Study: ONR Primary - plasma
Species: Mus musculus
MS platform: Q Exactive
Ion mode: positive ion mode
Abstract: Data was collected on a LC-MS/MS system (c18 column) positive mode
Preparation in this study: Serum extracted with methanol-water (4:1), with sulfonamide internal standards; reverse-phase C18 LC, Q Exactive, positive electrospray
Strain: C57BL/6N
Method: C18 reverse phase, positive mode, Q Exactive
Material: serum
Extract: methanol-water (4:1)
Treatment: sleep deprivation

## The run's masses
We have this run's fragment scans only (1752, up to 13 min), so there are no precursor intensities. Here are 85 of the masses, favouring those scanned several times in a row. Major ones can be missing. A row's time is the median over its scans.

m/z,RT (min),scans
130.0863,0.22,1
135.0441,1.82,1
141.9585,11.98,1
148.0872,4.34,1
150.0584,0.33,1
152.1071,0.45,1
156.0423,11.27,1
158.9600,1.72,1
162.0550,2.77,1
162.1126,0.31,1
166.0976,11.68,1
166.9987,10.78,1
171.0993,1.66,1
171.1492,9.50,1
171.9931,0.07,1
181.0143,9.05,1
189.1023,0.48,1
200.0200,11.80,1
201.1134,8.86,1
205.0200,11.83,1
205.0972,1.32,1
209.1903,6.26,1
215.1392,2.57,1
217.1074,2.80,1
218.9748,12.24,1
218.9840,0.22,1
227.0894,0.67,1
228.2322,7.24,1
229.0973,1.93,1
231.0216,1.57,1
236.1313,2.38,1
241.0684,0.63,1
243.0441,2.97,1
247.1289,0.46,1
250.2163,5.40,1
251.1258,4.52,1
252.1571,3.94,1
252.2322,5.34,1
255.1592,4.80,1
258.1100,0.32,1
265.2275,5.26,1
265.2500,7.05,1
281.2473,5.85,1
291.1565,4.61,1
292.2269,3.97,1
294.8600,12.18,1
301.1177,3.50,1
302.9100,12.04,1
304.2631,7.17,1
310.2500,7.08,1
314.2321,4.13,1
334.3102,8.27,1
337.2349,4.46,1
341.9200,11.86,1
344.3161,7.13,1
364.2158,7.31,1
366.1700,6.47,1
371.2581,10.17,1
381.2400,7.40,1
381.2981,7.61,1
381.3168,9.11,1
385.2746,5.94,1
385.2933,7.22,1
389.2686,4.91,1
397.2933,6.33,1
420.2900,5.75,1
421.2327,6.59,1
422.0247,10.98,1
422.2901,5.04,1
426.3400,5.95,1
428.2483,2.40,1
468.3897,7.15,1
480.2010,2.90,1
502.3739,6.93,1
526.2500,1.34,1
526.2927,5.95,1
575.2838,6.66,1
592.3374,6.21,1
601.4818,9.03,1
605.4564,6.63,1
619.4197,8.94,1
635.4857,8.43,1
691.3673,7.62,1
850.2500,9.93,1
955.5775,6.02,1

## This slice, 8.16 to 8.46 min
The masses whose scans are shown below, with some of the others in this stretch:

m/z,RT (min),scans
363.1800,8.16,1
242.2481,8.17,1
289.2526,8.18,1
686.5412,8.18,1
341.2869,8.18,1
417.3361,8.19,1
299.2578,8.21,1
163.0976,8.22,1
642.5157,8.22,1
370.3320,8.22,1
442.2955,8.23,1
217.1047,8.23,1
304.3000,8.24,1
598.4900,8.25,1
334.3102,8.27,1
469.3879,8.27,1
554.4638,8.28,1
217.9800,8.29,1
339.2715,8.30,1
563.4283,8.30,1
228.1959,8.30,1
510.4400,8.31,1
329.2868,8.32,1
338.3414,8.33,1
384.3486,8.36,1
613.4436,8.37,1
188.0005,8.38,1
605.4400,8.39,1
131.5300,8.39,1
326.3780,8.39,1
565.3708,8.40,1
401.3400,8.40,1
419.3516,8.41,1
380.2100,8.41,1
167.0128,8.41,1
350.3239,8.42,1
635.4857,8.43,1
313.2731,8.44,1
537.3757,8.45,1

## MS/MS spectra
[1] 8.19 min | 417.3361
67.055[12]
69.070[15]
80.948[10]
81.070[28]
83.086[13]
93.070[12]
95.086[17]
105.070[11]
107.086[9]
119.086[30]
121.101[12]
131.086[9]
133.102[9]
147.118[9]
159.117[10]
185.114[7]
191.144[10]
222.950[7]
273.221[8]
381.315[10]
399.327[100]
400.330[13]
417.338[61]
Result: Level 3: related to the [M+H]+ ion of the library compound, C=C(C)C1CCC2(C)C(CCC3C4(C)CCC(C)(C)C(O)C4CCC32C)C1(C)CCC(=O)O, with -C3H6 (-42.0470 Da). Likely C27H44O3, observed as [M+H]+. The scaffold is a hypothesis.
Assigned peaks:
  417.338 C27H45O3+ (precursor)
  399.327 C27H43O2+
  381.315 C27H41O+
  159.117 C12H15+
  147.118 C11H15+
  133.102 C10H13+
  121.101 C9H13+
  119.086 C9H11+
  107.086 C8H11+
  105.070 C8H9+
  95.086 C7H11+
  93.070 C7H9+
  83.086 C6H11+
  81.070 C6H9+
  69.070 C5H9+
  67.055 C5H7+

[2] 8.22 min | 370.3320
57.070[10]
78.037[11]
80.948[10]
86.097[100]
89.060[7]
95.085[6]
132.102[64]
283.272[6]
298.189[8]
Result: Likely formula C22H43NO3 ([M+H]+, ion C22H44NO3+).
Assigned peaks:
  132.102 C6H14NO2+
  95.085 C7H11+
  86.097 C5H12N+
  57.070 C4H9+

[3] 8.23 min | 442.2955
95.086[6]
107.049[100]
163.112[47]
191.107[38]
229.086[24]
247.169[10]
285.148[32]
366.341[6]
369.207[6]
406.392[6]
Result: Likely formula C27H36O4 ([M+NH4]+, ion C27H40NO4+). Class: Benzene and substituted derivatives.
Assigned peaks:
  369.207 C23H29O4+
  285.148 C18H21O3+
  247.169 C16H23O2+
  229.086 C14H13O3+
  191.107 C12H15O2+
  163.112 C11H15O+
  107.049 C7H7O+
  95.086 C7H11+

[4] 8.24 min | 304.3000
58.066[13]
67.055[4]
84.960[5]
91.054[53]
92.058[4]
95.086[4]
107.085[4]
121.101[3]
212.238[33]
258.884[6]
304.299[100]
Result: The ion is C21H38N+. Class: Benzene and substituted derivatives.
Assigned peaks:
  304.299 C21H38N+ (precursor)
  212.238 C14H30N+
  121.101 C9H13+
  107.085 C8H11+
  95.086 C7H11+
  91.054 C7H7+
  67.055 C5H7+
  58.066 C3H8N+

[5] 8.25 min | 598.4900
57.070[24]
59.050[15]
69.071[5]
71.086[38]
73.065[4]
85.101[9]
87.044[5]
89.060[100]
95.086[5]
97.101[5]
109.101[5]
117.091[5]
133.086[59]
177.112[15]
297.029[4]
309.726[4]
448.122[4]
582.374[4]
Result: Tentatively CCCCCCCCCCCCCCCOCCOCCOCCOCCOCCOCCOCCOCCO or a related isomer (C31H64O9, [M+NH4]+).
Assigned peaks:
  117.091 C6H13O2+
  109.101 C8H13+
  97.101 C7H13+
  95.086 C7H11+
  87.044 C4H7O2+
  85.101 C6H13+
  73.065 C4H9O+
  71.086 C5H11+
  69.071 C5H9+
  59.050 C3H7O+
  57.070 C4H9+

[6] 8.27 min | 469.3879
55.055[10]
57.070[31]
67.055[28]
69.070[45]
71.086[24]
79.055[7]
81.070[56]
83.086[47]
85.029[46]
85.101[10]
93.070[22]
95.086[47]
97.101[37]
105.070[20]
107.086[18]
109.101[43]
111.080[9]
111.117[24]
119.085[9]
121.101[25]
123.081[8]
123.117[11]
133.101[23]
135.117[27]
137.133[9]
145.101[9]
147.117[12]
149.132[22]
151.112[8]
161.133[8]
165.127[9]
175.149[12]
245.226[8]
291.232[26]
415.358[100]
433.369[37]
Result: Candidate ion formulas, none certain: C28H53O5+, score 0.85. Top candidate: [M+H]+ of C28H52O5. If C28H53O5+: fragment formulas: 433.369 C28H49O3+, 415.358 C28H47O2+, 245.226 C18H29+, 175.149 C13H19+, 165.127 C11H17O+, 161.133 C12H17+, 151.112 C10H15O+, 149.132 C11H17+, 147.117 C11H15+, 145.101 C11H13+, 137.133 C10H17+, 135.117 C10H15+, 133.101 C10H13+, 123.117 C9H15+, 123.081 C8H11O+, 121.101 C9H13+, 119.085 C9H11+, 111.117 C8H15+, 111.080 C7H11O+, 109.101 C8H13+, 107.086 C8H11+, 105.070 C8H9+, 97.101 C7H13+, 95.086 C7H11+, 93.070 C7H9+, 85.101 C6H13+, 85.029 C4H5O2+, 83.086 C6H11+, 81.070 C6H9+, 79.055 C6H7+, 71.086 C5H11+, 69.070 C5H9+, 67.055 C5H7+, 57.070 C4H9+, 55.055 C4H7+.

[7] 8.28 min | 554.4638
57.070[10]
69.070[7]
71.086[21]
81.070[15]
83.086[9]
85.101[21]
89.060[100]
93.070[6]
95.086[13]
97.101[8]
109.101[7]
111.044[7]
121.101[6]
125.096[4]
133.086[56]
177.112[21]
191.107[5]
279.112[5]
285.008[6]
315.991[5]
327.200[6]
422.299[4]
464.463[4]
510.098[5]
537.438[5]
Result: Likely formula C29H60O8 ([M+NH4]+, ion C29H64NO8+).
Assigned peaks:
  537.438 C29H61O8+
  191.107 C12H15O2+
  125.096 C8H13O+
  121.101 C9H13+
  111.044 C6H7O2+
  109.101 C8H13+
  97.101 C7H13+
  95.086 C7H11+
  93.070 C7H9+
  85.101 C6H13+
  83.086 C6H11+
  81.070 C6H9+
  71.086 C5H11+
  69.070 C5H9+
  57.070 C4H9+
Ranked candidates for C29H60O8 [M+NH4]+:
  CCCCCCCCCCCCCCCOCCOCCOCCOCCOCCOCCOCCO, p=41%
  CC(C)CCCC(C)CCCC(C)CCOCCOCCOCCOCCOCCOCCOCCO, p=4%
  not listed, p=55%

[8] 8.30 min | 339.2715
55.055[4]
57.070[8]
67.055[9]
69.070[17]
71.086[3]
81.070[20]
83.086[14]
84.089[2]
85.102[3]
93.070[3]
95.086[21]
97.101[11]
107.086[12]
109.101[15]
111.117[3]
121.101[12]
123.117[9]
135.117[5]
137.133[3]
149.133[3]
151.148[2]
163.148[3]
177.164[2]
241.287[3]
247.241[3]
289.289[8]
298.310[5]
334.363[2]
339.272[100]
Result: Candidate ion formulas, none certain: C21H39OS+, score 0.90. If C21H39OS+: fragments: 289.289 C21H37+, 247.241 C18H31+, 177.164 C13H21+, 163.148 C12H19+, 151.148 C11H19+, 149.133 C11H17+, 137.133 C10H17+, 135.117 C10H15+, 123.117 C9H15+, 121.101 C9H13+, 111.117 C8H15+, 109.101 C8H13+, 107.086 C8H11+, 97.101 C7H13+, 95.086 C7H11+, 93.070 C7H9+, 85.102 C6H13+, 83.086 C6H11+, 81.070 C6H9+, 71.086 C5H11+, 69.070 C5H9+, 67.055 C5H7+, 57.070 C4H9+, 55.055 C4H7+.

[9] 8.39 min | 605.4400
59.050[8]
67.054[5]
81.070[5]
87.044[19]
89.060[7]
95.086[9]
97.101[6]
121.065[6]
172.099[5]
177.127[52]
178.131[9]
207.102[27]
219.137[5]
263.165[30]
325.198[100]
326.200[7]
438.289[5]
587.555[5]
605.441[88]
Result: Fragments with one fitting formula: 121.065 C8H9O+, 97.101 C7H13+, 95.086 C7H11+, 89.060 C4H9O2+, 87.044 C4H7O2+, 81.070 C6H9+, 59.050 C3H7O+.

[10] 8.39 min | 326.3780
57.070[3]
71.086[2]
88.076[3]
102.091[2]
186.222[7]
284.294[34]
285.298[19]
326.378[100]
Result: Tentative composition C22H48N+. A better scan would help confirm this.

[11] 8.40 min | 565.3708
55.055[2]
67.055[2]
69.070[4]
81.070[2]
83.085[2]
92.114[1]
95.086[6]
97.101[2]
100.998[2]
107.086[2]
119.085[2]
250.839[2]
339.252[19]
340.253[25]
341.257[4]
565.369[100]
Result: Likely formula C30H54O8 ([M+Na]+, ion C30H54NaO8+). This ion alone may not settle the call.
Assigned peaks:
  565.369 C30H54NaO8+ (precursor)
  339.252 C18H36NaO4+
  119.085 C9H11+
  107.086 C8H11+
  97.101 C7H13+
  95.086 C7H11+
  83.085 C6H11+
  81.070 C6H9+
  69.070 C5H9+
  67.055 C5H7+
  55.055 C4H7+

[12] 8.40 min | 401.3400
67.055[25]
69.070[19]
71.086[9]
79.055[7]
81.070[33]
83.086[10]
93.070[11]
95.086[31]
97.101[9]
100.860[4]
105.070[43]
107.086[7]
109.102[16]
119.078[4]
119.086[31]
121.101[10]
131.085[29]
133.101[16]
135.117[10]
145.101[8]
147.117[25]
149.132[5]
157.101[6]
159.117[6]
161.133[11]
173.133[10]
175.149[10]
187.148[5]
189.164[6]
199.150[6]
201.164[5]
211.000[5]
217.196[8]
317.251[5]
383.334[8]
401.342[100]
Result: The ion is C27H45O2+.
Assigned peaks:
  401.342 C27H45O2+ (precursor)
  217.196 C16H25+
  201.164 C15H21+
  189.164 C14H21+
  187.148 C14H19+
  175.149 C13H19+
  173.133 C13H17+
  161.133 C12H17+
  159.117 C12H15+
  157.101 C12H13+
  149.132 C11H17+
  147.117 C11H15+
  145.101 C11H13+
  135.117 C10H15+
  133.101 C10H13+
  131.085 C10H11+
  121.101 C9H13+
  119.086 C9H11+
  109.102 C8H13+
  107.086 C8H11+
  105.070 C8H9+
  97.101 C7H13+
  95.086 C7H11+
  93.070 C7H9+
  83.086 C6H11+
  81.070 C6H9+
  79.055 C6H7+
  71.086 C5H11+
  69.070 C5H9+
  67.055 C5H7+

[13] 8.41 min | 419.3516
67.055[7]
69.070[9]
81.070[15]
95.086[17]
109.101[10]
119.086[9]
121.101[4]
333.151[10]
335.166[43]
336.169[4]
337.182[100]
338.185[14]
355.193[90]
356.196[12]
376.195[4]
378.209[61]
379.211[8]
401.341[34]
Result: Tentative composition C27H47O3+. This ion alone may not settle the call. Some main peaks are unassigned, so the spectrum may be mixed.

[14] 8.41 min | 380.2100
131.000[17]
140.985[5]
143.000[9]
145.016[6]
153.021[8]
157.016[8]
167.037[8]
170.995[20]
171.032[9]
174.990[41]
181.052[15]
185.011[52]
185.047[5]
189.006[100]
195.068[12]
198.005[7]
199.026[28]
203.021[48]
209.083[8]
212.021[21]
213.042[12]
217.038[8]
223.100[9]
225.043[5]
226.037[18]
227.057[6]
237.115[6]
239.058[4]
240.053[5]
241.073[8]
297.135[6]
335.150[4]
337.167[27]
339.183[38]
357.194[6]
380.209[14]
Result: Reads as metal adduct ion.

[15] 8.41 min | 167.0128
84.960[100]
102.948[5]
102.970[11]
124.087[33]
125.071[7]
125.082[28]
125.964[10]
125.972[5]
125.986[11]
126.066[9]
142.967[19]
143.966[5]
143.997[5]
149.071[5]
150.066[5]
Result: Reads as inorganic or metal-containing ion. A better scan would help confirm this.

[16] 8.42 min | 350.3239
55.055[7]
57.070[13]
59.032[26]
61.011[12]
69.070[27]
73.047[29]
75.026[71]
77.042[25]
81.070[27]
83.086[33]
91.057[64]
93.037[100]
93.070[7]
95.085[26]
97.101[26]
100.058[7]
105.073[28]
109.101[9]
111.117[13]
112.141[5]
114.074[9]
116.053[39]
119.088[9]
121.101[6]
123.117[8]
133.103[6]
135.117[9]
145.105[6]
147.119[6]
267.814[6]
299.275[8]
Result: Fragments with one fitting formula: 135.117 C10H15+, 123.117 C9H15+, 121.101 C9H13+, 111.117 C8H15+, 109.101 C8H13+, 97.101 C7H13+, 95.085 C7H11+, 93.070 C7H9+, 83.086 C6H11+, 81.070 C6H9+, 69.070 C5H9+, 57.070 C4H9+, 55.055 C4H7+.

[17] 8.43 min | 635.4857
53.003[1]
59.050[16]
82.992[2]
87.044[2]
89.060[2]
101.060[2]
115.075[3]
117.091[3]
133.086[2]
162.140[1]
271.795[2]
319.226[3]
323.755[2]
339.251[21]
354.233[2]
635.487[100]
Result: Tentative composition C36H68NaO7+.
Assigned peaks:
  635.487 C36H68NaO7+ (precursor)
  339.251 C18H36NaO4+
  319.226 C18H32NaO3+
  117.091 C6H13O2+
  115.075 C6H11O2+
  101.060 C5H9O2+
  87.044 C4H7O2+
  59.050 C3H7O+
  53.003 C3HO+

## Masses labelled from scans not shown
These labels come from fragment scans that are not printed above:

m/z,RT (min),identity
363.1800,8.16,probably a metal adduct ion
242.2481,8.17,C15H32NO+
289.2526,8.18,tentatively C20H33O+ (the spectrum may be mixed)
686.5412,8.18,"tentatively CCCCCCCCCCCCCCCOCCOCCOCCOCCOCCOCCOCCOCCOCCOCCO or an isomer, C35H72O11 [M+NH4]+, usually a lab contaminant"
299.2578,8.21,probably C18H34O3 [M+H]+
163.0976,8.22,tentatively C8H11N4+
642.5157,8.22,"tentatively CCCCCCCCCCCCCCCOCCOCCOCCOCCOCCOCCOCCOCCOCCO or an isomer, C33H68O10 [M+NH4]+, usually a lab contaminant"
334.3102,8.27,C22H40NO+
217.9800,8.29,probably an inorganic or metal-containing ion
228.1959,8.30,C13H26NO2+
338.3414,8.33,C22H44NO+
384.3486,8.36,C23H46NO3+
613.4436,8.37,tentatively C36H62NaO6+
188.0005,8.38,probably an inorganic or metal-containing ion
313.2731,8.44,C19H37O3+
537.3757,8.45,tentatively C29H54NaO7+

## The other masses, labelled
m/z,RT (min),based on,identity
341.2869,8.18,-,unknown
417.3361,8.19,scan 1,probably C27H44O3 [M+H]+
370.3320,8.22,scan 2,probably C22H43NO3 [M+H]+
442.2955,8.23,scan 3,probably C27H36O4 [M+NH4]+
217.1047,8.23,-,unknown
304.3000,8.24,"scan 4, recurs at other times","C21H38N+ (perhaps background, or a peak's tail)"
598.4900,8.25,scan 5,"tentatively CCCCCCCCCCCCCCCOCCOCCOCCOCCOCCOCCOCCOCCO or an isomer, C31H64O9 [M+NH4]+, usually a lab contaminant"
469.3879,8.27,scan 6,unknown
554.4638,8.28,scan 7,probably C29H60O8 [M+NH4]+
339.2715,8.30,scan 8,unknown
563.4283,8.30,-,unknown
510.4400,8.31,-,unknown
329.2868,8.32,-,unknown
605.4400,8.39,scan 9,unknown
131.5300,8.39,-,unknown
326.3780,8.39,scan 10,tentatively C22H48N+
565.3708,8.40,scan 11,probably C30H54O8 [M+Na]+
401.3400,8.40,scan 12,C27H45O2+
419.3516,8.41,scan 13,tentatively C27H47O3+ (the spectrum may be mixed)
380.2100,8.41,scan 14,probably a metal adduct ion
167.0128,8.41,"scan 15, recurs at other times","probably an inorganic or metal-containing ion (perhaps background, or a peak's tail)"
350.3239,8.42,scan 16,unknown
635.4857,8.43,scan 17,tentatively C36H68NaO7+